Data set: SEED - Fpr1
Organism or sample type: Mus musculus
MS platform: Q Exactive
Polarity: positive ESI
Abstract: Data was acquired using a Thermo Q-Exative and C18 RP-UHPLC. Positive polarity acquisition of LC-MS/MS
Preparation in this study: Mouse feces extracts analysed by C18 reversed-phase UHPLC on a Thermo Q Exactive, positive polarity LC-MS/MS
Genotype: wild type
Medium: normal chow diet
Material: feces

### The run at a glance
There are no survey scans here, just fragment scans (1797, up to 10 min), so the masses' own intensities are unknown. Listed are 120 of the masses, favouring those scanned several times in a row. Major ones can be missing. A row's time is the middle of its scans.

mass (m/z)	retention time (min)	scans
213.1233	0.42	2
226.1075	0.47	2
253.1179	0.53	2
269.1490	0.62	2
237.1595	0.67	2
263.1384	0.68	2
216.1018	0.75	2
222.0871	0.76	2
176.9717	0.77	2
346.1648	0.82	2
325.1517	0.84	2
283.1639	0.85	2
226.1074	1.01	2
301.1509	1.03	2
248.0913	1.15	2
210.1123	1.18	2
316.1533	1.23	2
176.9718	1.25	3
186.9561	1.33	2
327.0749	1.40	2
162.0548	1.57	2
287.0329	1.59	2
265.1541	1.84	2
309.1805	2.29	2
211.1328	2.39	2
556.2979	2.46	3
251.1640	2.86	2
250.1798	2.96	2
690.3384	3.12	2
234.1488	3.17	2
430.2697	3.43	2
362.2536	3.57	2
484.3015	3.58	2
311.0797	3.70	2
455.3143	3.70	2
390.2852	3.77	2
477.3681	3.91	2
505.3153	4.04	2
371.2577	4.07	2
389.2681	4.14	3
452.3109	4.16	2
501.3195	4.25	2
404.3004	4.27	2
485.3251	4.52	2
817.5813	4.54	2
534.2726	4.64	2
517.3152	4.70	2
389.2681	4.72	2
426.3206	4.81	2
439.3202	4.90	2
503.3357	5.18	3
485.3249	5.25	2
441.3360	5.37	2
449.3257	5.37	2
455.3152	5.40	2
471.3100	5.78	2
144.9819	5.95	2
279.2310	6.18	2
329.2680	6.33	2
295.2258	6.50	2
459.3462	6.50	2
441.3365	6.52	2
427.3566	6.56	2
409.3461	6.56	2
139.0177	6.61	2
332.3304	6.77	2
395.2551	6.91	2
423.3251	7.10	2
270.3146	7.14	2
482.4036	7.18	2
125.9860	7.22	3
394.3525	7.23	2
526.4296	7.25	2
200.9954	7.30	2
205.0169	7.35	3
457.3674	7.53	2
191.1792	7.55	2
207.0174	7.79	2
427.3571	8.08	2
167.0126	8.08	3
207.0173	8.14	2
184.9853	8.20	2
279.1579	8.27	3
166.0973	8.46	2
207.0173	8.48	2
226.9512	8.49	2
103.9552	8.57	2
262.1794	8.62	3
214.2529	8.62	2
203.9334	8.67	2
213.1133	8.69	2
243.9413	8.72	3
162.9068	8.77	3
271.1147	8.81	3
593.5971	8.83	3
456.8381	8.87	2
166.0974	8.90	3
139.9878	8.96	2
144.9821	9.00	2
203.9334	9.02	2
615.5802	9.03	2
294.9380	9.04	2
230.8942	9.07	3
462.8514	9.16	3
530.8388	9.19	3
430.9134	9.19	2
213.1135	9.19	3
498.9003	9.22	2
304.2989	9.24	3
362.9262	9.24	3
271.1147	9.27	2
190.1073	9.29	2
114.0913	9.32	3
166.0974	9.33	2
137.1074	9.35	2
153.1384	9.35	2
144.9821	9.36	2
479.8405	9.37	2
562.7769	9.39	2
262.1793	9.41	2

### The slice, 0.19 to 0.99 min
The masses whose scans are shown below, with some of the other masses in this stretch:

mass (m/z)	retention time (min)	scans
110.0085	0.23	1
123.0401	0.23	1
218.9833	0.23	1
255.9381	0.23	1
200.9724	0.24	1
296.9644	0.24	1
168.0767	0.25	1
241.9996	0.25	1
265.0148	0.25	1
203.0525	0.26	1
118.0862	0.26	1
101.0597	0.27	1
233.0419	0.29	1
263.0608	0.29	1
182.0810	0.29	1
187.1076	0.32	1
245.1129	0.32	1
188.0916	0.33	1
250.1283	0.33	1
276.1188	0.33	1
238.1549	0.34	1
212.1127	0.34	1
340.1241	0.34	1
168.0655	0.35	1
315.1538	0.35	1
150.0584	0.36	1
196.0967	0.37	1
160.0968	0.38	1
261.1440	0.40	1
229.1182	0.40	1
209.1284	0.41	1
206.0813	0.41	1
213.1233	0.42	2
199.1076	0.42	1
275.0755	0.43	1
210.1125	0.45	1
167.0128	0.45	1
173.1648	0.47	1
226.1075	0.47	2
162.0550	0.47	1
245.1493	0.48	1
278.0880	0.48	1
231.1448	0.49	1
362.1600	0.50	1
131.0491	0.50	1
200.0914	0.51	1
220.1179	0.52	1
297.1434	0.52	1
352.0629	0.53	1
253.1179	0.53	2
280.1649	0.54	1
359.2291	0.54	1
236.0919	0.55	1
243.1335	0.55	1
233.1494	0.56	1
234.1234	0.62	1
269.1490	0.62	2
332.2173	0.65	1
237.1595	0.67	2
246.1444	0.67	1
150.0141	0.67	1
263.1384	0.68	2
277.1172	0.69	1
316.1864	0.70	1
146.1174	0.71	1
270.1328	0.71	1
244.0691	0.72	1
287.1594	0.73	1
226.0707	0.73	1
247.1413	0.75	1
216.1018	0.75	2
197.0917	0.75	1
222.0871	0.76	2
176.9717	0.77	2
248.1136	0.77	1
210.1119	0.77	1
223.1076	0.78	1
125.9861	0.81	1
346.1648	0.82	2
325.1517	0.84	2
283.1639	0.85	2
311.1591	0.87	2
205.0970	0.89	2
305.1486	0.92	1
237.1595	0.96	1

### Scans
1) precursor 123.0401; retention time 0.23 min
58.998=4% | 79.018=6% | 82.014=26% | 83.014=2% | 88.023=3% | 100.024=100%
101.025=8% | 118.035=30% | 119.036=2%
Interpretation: Probably not a sample metabolite as such: magnesium adduct ion, MgC4H7N2O+.

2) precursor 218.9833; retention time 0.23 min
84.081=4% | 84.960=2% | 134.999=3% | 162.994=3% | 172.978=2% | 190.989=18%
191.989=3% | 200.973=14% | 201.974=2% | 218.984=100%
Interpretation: Best ion formula, uncertain: C7H4N2NaO3S+. This spectrum alone may not be enough to confirm it.
Assigned peaks: 134.999 C4H4N2NaS+ (C3O3 lost) | 162.994 C5H4N2NaOS+ (C2O2 lost) | 190.989 C6H4N2NaO2S+ (CO lost) | 218.984 C7H4N2NaO3S+ precursor

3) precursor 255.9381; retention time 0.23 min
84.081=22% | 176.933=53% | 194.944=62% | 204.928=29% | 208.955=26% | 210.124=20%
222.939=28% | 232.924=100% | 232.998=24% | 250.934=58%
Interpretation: Likely inorganic or metal-containing ion.

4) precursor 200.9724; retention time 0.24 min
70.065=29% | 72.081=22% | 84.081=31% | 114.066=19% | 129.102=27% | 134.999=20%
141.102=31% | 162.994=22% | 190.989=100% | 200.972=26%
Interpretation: Probably not a sample metabolite as such: iron adduct ion, FeC5H7NO4+. A better scan would help confirm this.

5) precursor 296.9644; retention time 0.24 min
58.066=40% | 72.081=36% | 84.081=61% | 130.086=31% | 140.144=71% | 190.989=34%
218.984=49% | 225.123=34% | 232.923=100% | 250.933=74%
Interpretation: Likely inorganic or metal-containing ion. A better scan would help confirm this.

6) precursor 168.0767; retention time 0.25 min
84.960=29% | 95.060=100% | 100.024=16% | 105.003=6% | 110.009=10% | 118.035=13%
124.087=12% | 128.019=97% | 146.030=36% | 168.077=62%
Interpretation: Likely Spinacine, O=C(O)C1Cc2[nH]cnc2CN1 (C7H9N3O2, [M+H]+). Much of the strong signal is not assigned to this ion.

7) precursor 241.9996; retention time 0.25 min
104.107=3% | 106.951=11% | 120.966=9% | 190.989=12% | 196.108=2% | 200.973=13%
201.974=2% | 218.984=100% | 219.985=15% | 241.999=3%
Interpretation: Likely inorganic or metal-containing ion.

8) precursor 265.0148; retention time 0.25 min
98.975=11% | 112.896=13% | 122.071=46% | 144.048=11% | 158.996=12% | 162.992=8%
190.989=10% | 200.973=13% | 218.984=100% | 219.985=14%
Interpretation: Likely inorganic or metal-containing ion. A better scan would help confirm this.

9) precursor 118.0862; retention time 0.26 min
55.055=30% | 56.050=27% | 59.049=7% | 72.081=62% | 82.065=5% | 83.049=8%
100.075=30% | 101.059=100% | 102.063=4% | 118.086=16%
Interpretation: Formula C5H11NO2, ion [M+H]+. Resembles 5-aminopentanoate (NCCCCC(=O)O) but not peak for peak; possibly an isomer. The isomer 3-Amino-2,2-dimethylpropanoic acid (CC(C)(CN)C(=O)O) fits about as well. Compound class: Carboxylic acids and derivatives.
Assigned peaks: 55.055 C4H7+ (CH5NO2 lost) | 56.050 C3H6N+ (C2H6O2 lost) | 59.049 C3H7O+ (C2H5NO lost) | 72.081 C4H10N+ (CH2O2 lost) | 82.065 C5H8N+ (2 H2O lost) | 83.049 C5H7O+ (H2O + NH3 lost) | 100.075 C5H10NO+ (H2O lost) | 101.059 C5H9O2+ (NH3 lost) | 118.086 C5H12NO2+ precursor

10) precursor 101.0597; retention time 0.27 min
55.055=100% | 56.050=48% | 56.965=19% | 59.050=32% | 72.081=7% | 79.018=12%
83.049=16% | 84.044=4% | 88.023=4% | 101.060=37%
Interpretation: Appears at about the same time as scan 9, and the two masses fit one molecule, C5H11NO2, as [M+H]+ there and [M+H-NH3]+ here. The ion is then C5H9O2+.
Assigned peaks: 55.055 C4H7+ (CH2O2 lost) | 59.050 C3H7O+ (C2H2O lost) | 83.049 C5H7O+ (H2O lost) | 101.060 C5H9O2+ precursor
Ranked candidates for C5H8O2 [M+H]+: 25% 5-valerolactone, O=C1CCCCO1 | 5% 4-pentenoic acid, C=CCCC(=O)O | 5% Gamma-Valerolactone, CC1CCC(=O)O1 | 3% Glutaraldehyde, O=CCCCC=O | 62% other

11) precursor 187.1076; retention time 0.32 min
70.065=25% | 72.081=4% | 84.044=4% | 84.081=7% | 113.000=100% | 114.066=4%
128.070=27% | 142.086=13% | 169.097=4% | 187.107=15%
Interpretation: Ion C8H15N2O3+, likely [M+H]+ of C8H14N2O3; structure open. Much of the strong signal is not assigned to this ion.

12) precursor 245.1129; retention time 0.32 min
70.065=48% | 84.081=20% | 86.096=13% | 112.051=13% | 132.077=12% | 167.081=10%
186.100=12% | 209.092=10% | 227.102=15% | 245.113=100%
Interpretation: Ion C10H17N2O5+, likely [M+H]+ of C10H16N2O5; structure open. Likely class: Carboxylic acids and derivatives.
Assigned peaks: 70.065 C4H8N+ | 84.081 C5H10N+ | 86.096 C5H12N+ | 167.081 C8H11N2O2+ (C2H6O3 lost) | 209.092 C10H13N2O3+ (2 H2O lost) | 227.102 C10H15N2O4+ (H2O lost) | 245.113 C10H17N2O5+ precursor
Ranked candidates for C10H16N2O5 [M+H]+: 23% Prolylglutamic acid, O=C(O)CCC(NC(=O)C1CCCN1)C(=O)O | 4% Glu-Pro, NC(CCC(=O)O)C(=O)N1CCCC1C(=O)O | 73% other

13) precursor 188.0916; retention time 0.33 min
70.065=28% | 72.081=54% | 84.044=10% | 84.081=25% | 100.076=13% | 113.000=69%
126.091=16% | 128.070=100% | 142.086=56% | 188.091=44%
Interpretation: Ion C8H14NO4+, likely [M+H]+ of C8H13NO4; structure open.
Assigned peaks: 70.065 C4H8N+ | 72.081 C4H10N+ | 84.044 C4H6NO+ | 84.081 C5H10N+ | 100.076 C5H10NO+ (C3H4O3 lost) | 126.091 C7H12NO+ (CH2O3 lost) | 128.070 C6H10NO2+ (C2H4O2 lost) | 142.086 C7H12NO2+ (CH2O2 lost) | 188.091 C8H14NO4+ precursor

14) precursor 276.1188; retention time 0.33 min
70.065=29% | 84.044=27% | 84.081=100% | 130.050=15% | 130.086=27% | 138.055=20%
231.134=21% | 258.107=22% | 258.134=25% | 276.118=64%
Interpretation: Ion C10H18N3O6+, likely [M+H]+ of C10H17N3O6; structure open.
Assigned peaks: 70.065 C4H8N+ | 84.044 C4H6NO+ | 84.081 C5H10N+ | 130.050 C5H8NO3+ | 130.086 C6H12NO2+ | 138.055 C7H8NO2+ | 276.118 C10H18N3O6+ precursor

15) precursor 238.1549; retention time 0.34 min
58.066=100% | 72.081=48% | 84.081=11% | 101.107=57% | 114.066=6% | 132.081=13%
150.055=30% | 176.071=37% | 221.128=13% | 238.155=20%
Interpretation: Ion formula C12H20N3O2+; adduct and structure open.
Assigned peaks: 58.066 C3H8N+ | 72.081 C4H10N+ | 84.081 C5H10N+ | 101.107 C5H13N2+ | 114.066 C4H8N3O+ | 132.081 C9H10N+ | 150.055 C8H8NO2+ (C4H12N2 lost) | 221.128 C12H17N2O2+ (NH3 lost) | 238.155 C12H20N3O2+ precursor

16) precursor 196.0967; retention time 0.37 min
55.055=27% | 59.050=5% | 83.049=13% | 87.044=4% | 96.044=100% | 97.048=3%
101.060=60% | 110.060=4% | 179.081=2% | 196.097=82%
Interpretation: Ion formula C10H14NO3+; adduct and structure open.
Assigned peaks: 55.055 C4H7+ | 59.050 C3H7O+ | 83.049 C5H7O+ | 96.044 C5H6NO+ | 101.060 C5H9O2+ (C5H5NO lost) | 196.097 C10H14NO3+ precursor
Ranked candidates for C10H13NO3 [M+H]+: 14% 5-(4-oxo-1-pyridinyl)pentanoic acid, O=C(O)CCCCn1ccc(=O)cc1 | 3% O=C([O-])CCCC[n+]1cccc(O)c1 (in silico) | 83% other

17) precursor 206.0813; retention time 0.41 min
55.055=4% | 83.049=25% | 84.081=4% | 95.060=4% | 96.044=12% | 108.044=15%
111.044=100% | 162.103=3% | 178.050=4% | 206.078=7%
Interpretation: Ion formula C11H12NO3+; adduct and structure open.
Assigned peaks: 83.049 C5H7O+ | 96.044 C5H6NO+ | 108.044 C6H6NO+ (C5H6O2 lost) | 111.044 C6H7O2+ (C5H5NO lost)

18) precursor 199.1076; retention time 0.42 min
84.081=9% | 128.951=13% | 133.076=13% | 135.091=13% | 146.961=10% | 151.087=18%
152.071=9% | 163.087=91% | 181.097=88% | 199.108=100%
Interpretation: Ion C9H15N2O3+, likely [M+H]+ of C9H14N2O3; structure open.
Assigned peaks: 84.081 C5H10N+ | 133.076 C8H9N2+ | 135.091 C8H11N2+ (CH2O2 + H2O lost) | 151.087 C8H11N2O+ (CH4O2 lost) | 152.071 C8H10NO2+ (CH5NO lost) | 163.087 C9H11N2O+ (2 H2O lost) | 181.097 C9H13N2O2+ (H2O lost) | 199.108 C9H15N2O3+ precursor
Ranked candidates for C9H14N2O3 [M+H]+: 8% 2-Methyl-3-(2',3',4'-trihydroxybutyl)pyrazine, Cc1nccnc1CC(O)C(O)CO | 4% 4-(6-methylpyrazin-2-yl)butane-1,2,3-triol, Cc1cncc(CC(O)C(O)CO)n1 | 88% other

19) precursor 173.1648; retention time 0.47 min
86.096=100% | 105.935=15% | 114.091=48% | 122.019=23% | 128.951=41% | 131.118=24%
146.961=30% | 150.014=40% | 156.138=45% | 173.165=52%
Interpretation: Ion C9H21N2O+, likely [M+H]+ of C9H20N2O; structure open.
Assigned peaks: 86.096 C5H12N+ (C4H9NO lost) | 114.091 C6H12NO+ (C3H9N lost) | 131.118 C6H15N2O+ (C3H6 lost) | 156.138 C9H18NO+ (NH3 lost) | 173.165 C9H21N2O+ precursor

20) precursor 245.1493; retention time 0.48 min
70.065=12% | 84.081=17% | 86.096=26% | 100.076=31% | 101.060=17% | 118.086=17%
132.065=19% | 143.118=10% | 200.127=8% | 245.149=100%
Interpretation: Ion C11H21N2O4+, likely [M+H]+ of C11H20N2O4; structure open. Likely class: Carboxylic acids and derivatives.
Assigned peaks: 70.065 C4H8N+ | 84.081 C5H10N+ | 86.096 C5H12N+ | 100.076 C5H10NO+ | 101.060 C5H9O2+ | 118.086 C5H12NO2+ | 132.065 C5H10NO3+ | 143.118 C7H15N2O+ | 200.127 C10H18NO3+ (CH3NO lost) | 245.149 C11H21N2O4+ precursor
Ranked candidates for C11H20N2O4 [M+H]+: 14% CC(C)CC(N)C(=O)N1CC(O)CC1C(=O)O | 4% isoleucyl-hydroxyproline, CCC(C)C(N)C(=O)N1CC(O)CC1C(=O)O | 82% other

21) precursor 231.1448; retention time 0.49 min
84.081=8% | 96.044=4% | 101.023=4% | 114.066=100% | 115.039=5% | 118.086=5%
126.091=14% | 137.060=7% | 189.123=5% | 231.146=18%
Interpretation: Ion C9H19N4O3+, likely [M+H]+ of C9H18N4O3; structure open. Likely class: Carboxylic acids and derivatives.
Assigned peaks: 84.081 C5H10N+ | 101.023 C4H5O3+ | 114.066 C4H8N3O+ | 115.039 C5H7O3+ | 118.086 C5H12NO2+ | 126.091 C7H12NO+ | 189.123 C8H17N2O3+ (CH2N2 lost) | 231.146 C9H19N4O3+ precursor

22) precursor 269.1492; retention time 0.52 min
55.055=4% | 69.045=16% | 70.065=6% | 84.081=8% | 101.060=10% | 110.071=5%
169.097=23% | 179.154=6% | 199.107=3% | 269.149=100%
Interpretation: Best ion formula, uncertain: C13H21N2O4+.
Assigned peaks: 55.055 C4H7+ | 69.045 C3H5N2+ | 70.065 C4H8N+ | 84.081 C5H10N+ | 101.060 C5H9O2+ | 169.097 C8H13N2O2+ | 179.154 C11H19N2+ (C2H2O4 lost) | 199.107 C9H15N2O3+ (C4H6O lost) | 269.149 C13H21N2O4+ precursor

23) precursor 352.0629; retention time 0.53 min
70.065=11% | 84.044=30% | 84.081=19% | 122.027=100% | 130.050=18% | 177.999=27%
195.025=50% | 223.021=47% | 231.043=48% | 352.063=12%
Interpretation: Ion formula C11H18N3O6S2+; adduct and structure open. Likely class: Carboxylic acids and derivatives.
Assigned peaks: 70.065 C4H8N+ | 84.044 C4H6NO+ | 84.081 C5H10N+ | 122.027 C3H8NO2S+ | 130.050 C5H8NO3+ | 177.999 C5H8NO2S2+ | 195.025 C5H11N2O2S2+ | 223.021 C6H11N2O3S2+ | 231.043 C8H11N2O4S+ | 352.063 C11H18N3O6S2+ precursor
Ranked candidates: 18% NC(CCC(=O)NC(CSSCC(N)C(=O)O)C(=O)O)C(=O)O as [M+H-H2O]+ | 8% NC(CCC(=O)NC1CSSCC(C(=O)O)NC1=O)C(=O)O as [M+H]+ | 74% other

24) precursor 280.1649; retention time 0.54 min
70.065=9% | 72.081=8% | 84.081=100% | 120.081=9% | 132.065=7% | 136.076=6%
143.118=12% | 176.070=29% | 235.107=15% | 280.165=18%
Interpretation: Ion formula C14H22N3O3+; adduct and structure open.
Assigned peaks: 70.065 C4H8N+ | 72.081 C4H10N+ | 84.081 C5H10N+ | 120.081 C8H10N+ | 132.065 C5H10NO3+ | 136.076 C8H10NO+ | 143.118 C7H15N2O+ | 176.070 C10H10NO2+ | 235.107 C12H15N2O3+ (C2H7N lost) | 280.165 C14H22N3O3+ precursor

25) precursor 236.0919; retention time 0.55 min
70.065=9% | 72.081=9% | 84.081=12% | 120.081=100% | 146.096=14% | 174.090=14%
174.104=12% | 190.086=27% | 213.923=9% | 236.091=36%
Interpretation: Best ion formula, uncertain: C12H14NO4+.
Assigned peaks: 70.065 C4H8N+ | 72.081 C4H10N+ | 84.081 C5H10N+ | 120.081 C8H10N+ | 146.096 C10H12N+ (C2H2O4 lost) | 190.086 C11H12NO2+ (CH2O2 lost) | 236.091 C12H14NO4+ precursor

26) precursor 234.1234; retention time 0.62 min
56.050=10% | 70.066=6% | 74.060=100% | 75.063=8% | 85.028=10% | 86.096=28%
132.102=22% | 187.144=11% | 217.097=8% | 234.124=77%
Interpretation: Best ion formula, uncertain: C12H16N3O2+.
Assigned peaks: 56.050 C3H6N+ | 70.066 C4H8N+ | 74.060 C3H8NO+ | 85.028 C4H5O2+ | 86.096 C5H12N+ | 217.097 C12H13N2O2+ (NH3 lost) | 234.124 C12H16N3O2+ precursor

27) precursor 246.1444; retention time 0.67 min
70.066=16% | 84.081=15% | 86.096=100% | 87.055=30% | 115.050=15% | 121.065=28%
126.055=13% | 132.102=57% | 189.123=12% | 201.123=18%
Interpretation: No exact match. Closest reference: H-Gly-Gly-Pro-OH, NCC(=O)NCC(=O)N1CCCC1C(=O)O ([M+H]+ 230.1135), shifted by +16.0313 (+CH4). (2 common, 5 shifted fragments) Likely C10H19N3O4, observed as [M+H]+. Treat the relationship as a lead only.
Assigned peaks: 70.066 C4H8N+ | 84.081 C5H10N+ | 86.096 C5H12N+ | 87.055 C3H7N2O+ | 115.050 C4H7N2O2+ | 132.102 C6H14NO2+ | 189.123 C8H17N2O3+ (C2H3NO lost) | 201.123 C9H17N2O3+ (CH3NO lost)

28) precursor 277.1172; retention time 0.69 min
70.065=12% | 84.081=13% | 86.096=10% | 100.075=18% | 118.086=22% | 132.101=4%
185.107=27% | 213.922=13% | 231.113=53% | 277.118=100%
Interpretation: C14H17N2O4+ fits the precursor's mass; [M+H]+ of C14H16N2O4. Structure not assigned.
Assigned peaks: 70.065 C4H8N+ | 84.081 C5H10N+ | 86.096 C5H12N+ | 100.075 C5H10NO+ | 118.086 C5H12NO2+ | 185.107 C12H13N2+ (C2H4O4 lost) | 231.113 C13H15N2O2+ (CH2O2 lost) | 277.118 C14H17N2O4+ precursor

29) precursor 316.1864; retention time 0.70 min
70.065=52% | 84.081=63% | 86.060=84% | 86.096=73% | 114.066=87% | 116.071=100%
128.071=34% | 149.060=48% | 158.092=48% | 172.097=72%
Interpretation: Ion C14H26N3O5+, likely [M+H]+ of C14H25N3O5; structure open.
Assigned peaks: 70.065 C4H8N+ | 84.081 C5H10N+ | 86.060 C4H8NO+ | 86.096 C5H12N+ | 114.066 C4H8N3O+ | 116.071 C5H10NO2+ | 128.071 C6H10NO2+ | 149.060 C9H9O2+ | 158.092 C6H12N3O2+ | 172.097 C8H14NO3+
Ranked candidates for C14H25N3O5 [M+H]+: 10% Leu-Ser-Pro, CC(C)CC(N)C(=O)NC(CO)C(=O)N1CCCC1C(=O)O | 3% Ser-Leu-Pro, CC(C)CC(NC(=O)C(N)CO)C(=O)N1CCCC1C(=O)O | 3% Ser-Ile-Pro, CCC(C)C(NC(=O)C(N)CO)C(=O)N1CCCC1C(=O)O | 84% other

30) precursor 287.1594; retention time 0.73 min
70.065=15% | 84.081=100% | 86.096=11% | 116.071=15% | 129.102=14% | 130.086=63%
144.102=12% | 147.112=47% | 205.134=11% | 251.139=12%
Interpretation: Best ion formula, uncertain: C13H23N2O5+.
Assigned peaks: 70.065 C4H8N+ | 84.081 C5H10N+ | 86.096 C5H12N+ | 116.071 C5H10NO2+ | 129.102 C6H13N2O+ | 130.086 C6H12NO2+ | 144.102 C7H14NO2+ | 147.112 C6H15N2O2+ | 205.134 C12H17N2O+ | 251.139 C13H19N2O3+ (2 H2O lost)

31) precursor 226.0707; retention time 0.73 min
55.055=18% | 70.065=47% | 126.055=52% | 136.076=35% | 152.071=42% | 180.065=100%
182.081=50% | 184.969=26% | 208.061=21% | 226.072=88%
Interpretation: Ion formula C10H12NO5+; adduct and structure open.
Assigned peaks: 55.055 C4H7+ | 70.065 C4H8N+ | 126.055 C6H8NO2+ | 136.076 C8H10NO+ (C2H2O4 lost) | 152.071 C8H10NO2+ (C2H2O3 lost) | 180.065 C9H10NO3+ (CH2O2 lost) | 182.081 C9H12NO3+ (CO2 lost) | 208.061 C10H10NO4+ (H2O lost) | 226.072 C10H12NO5+ precursor

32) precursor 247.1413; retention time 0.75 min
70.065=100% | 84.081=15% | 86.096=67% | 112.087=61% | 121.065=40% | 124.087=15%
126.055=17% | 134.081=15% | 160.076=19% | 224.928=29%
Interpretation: Best ion formula, uncertain: C12H20N2NaO2+. Another ion of the same compound would help confirm this.
Assigned peaks: 70.065 C4H8N+ | 84.081 C5H10N+ | 86.096 C5H12N+ | 121.065 C8H9O+ | 126.055 C6H8NO2+ | 160.076 C10H10NO+

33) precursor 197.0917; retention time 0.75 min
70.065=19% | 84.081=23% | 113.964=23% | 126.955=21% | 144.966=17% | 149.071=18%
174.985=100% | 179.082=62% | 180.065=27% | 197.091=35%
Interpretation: Ion formula C9H13N2O3+; adduct and structure open.

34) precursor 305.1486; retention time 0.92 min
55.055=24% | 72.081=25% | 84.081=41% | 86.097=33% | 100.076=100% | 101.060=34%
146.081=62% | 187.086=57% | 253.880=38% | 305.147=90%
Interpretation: Low-mass fragments fit 146.081 C6H12NO3+, 101.060 C5H9O2+, 100.076 C5H10NO+, 86.097 C5H12N+, 84.081 C5H10N+, 72.081 C4H10N+, 55.055 C4H7+. Formula candidates: C16H21N2O4+, score 0.37.

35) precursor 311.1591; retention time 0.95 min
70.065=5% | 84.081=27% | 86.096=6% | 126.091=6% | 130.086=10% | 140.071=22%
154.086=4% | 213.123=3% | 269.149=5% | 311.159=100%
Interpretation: Ion C15H23N2O5+, likely [M+H]+ of C15H22N2O5; structure open. Likely class: Carboxylic acids and derivatives.
Assigned peaks: 70.065 C4H8N+ | 84.081 C5H10N+ | 86.096 C5H12N+ | 126.091 C7H12NO+ | 130.086 C6H12NO2+ | 140.071 C7H10NO2+ | 154.086 C8H12NO2+ | 213.123 C10H17N2O3+ (C5H6O2 lost) | 269.149 C13H21N2O4+ (C2H2O lost) | 311.159 C15H23N2O5+ precursor
Ranked candidates for C15H22N2O5 [M+H]+: 7% COc1cn(CCCCC(NC(C)=O)C(=O)O)c(C)cc1=O (in silico) | 3% CCc1c(O)c(=O)ccn1CCCCC(NC(C)=O)C(=O)O (in silico) | 90% other

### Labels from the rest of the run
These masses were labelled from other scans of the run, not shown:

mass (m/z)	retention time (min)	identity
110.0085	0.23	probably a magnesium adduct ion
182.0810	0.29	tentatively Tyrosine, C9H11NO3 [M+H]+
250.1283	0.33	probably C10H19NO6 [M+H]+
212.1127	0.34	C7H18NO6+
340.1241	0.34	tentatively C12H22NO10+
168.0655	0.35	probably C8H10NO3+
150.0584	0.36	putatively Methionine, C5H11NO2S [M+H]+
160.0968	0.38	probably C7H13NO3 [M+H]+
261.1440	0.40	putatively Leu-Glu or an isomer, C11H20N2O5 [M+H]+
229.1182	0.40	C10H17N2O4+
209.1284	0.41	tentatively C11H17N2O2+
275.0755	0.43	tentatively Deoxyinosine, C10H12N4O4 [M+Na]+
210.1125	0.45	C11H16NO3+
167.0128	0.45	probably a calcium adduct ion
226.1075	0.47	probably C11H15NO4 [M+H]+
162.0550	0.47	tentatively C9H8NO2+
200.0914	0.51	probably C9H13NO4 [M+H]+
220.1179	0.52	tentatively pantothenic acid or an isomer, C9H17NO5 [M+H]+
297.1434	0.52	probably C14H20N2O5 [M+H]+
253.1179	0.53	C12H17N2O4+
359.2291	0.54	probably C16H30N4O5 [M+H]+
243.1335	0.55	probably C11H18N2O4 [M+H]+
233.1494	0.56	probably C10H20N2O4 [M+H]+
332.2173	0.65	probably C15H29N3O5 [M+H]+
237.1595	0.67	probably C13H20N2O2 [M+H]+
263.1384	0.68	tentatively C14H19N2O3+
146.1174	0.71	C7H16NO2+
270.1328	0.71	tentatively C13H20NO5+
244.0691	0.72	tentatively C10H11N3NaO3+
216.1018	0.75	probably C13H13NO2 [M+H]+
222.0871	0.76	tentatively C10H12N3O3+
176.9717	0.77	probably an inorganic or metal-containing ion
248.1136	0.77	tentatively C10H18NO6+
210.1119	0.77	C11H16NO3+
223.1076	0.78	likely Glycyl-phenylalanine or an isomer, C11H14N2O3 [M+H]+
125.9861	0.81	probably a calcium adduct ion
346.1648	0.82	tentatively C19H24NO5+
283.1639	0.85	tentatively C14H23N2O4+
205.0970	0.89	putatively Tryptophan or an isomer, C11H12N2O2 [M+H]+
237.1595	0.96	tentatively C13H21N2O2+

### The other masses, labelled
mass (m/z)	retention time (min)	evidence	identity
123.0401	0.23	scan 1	probably a magnesium adduct ion
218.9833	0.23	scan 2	tentatively C7H4N2NaO3S+
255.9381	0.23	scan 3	probably an inorganic or metal-containing ion
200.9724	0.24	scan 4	probably an iron adduct ion
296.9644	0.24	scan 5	probably an inorganic or metal-containing ion
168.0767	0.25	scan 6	likely Spinacine, C7H9N3O2 [M+H]+ (the spectrum may be mixed)
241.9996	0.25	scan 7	probably an inorganic or metal-containing ion
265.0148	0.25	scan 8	probably an inorganic or metal-containing ion
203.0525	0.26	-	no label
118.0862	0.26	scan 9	tentatively 5-aminopentanoate or an isomer, C5H11NO2 [M+H]+
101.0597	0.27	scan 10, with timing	probably [M+H-NH3]+ of the molecule that gives 118.0862 (tentatively 5-aminopentanoate or an isomer)
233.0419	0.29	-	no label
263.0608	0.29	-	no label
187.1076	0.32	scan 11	probably C8H14N2O3 [M+H]+ (the spectrum may be mixed)
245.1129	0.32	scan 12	probably C10H16N2O5 [M+H]+
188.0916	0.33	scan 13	probably C8H13NO4 [M+H]+
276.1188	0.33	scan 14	probably C10H17N3O6 [M+H]+
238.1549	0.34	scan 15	C12H20N3O2+
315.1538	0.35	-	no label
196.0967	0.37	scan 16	C10H14NO3+
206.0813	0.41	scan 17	C11H12NO3+
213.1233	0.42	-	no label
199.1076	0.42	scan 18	probably C9H14N2O3 [M+H]+
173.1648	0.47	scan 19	probably C9H20N2O [M+H]+
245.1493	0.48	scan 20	probably C11H20N2O4 [M+H]+
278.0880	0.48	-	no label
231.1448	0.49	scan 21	probably C9H18N4O3 [M+H]+
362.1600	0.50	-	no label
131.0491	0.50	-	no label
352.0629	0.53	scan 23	C11H18N3O6S2+
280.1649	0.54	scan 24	C14H22N3O3+
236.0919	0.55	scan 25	tentatively C12H14NO4+
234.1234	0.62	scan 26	tentatively C12H16N3O2+
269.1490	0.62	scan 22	tentatively C13H21N2O4+
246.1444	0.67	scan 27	probably C10H19N3O4 [M+H]+
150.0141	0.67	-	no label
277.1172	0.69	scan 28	probably C14H16N2O4 [M+H]+
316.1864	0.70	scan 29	probably C14H25N3O5 [M+H]+
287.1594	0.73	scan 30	tentatively C13H23N2O5+
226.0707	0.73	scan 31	C10H12NO5+
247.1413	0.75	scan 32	tentatively C12H20N2NaO2+
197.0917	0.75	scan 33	probably C9H13N2O3+
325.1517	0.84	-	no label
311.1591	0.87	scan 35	probably C15H22N2O5 [M+H]+
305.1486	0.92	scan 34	no label

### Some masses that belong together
- At 0.26 min, 2 masses probably come from one molecule, tentatively 5-aminopentanoate or an isomer (C5H11NO2): 118.0862 [M+H]+ and 101.0597 [M+H-NH3]+.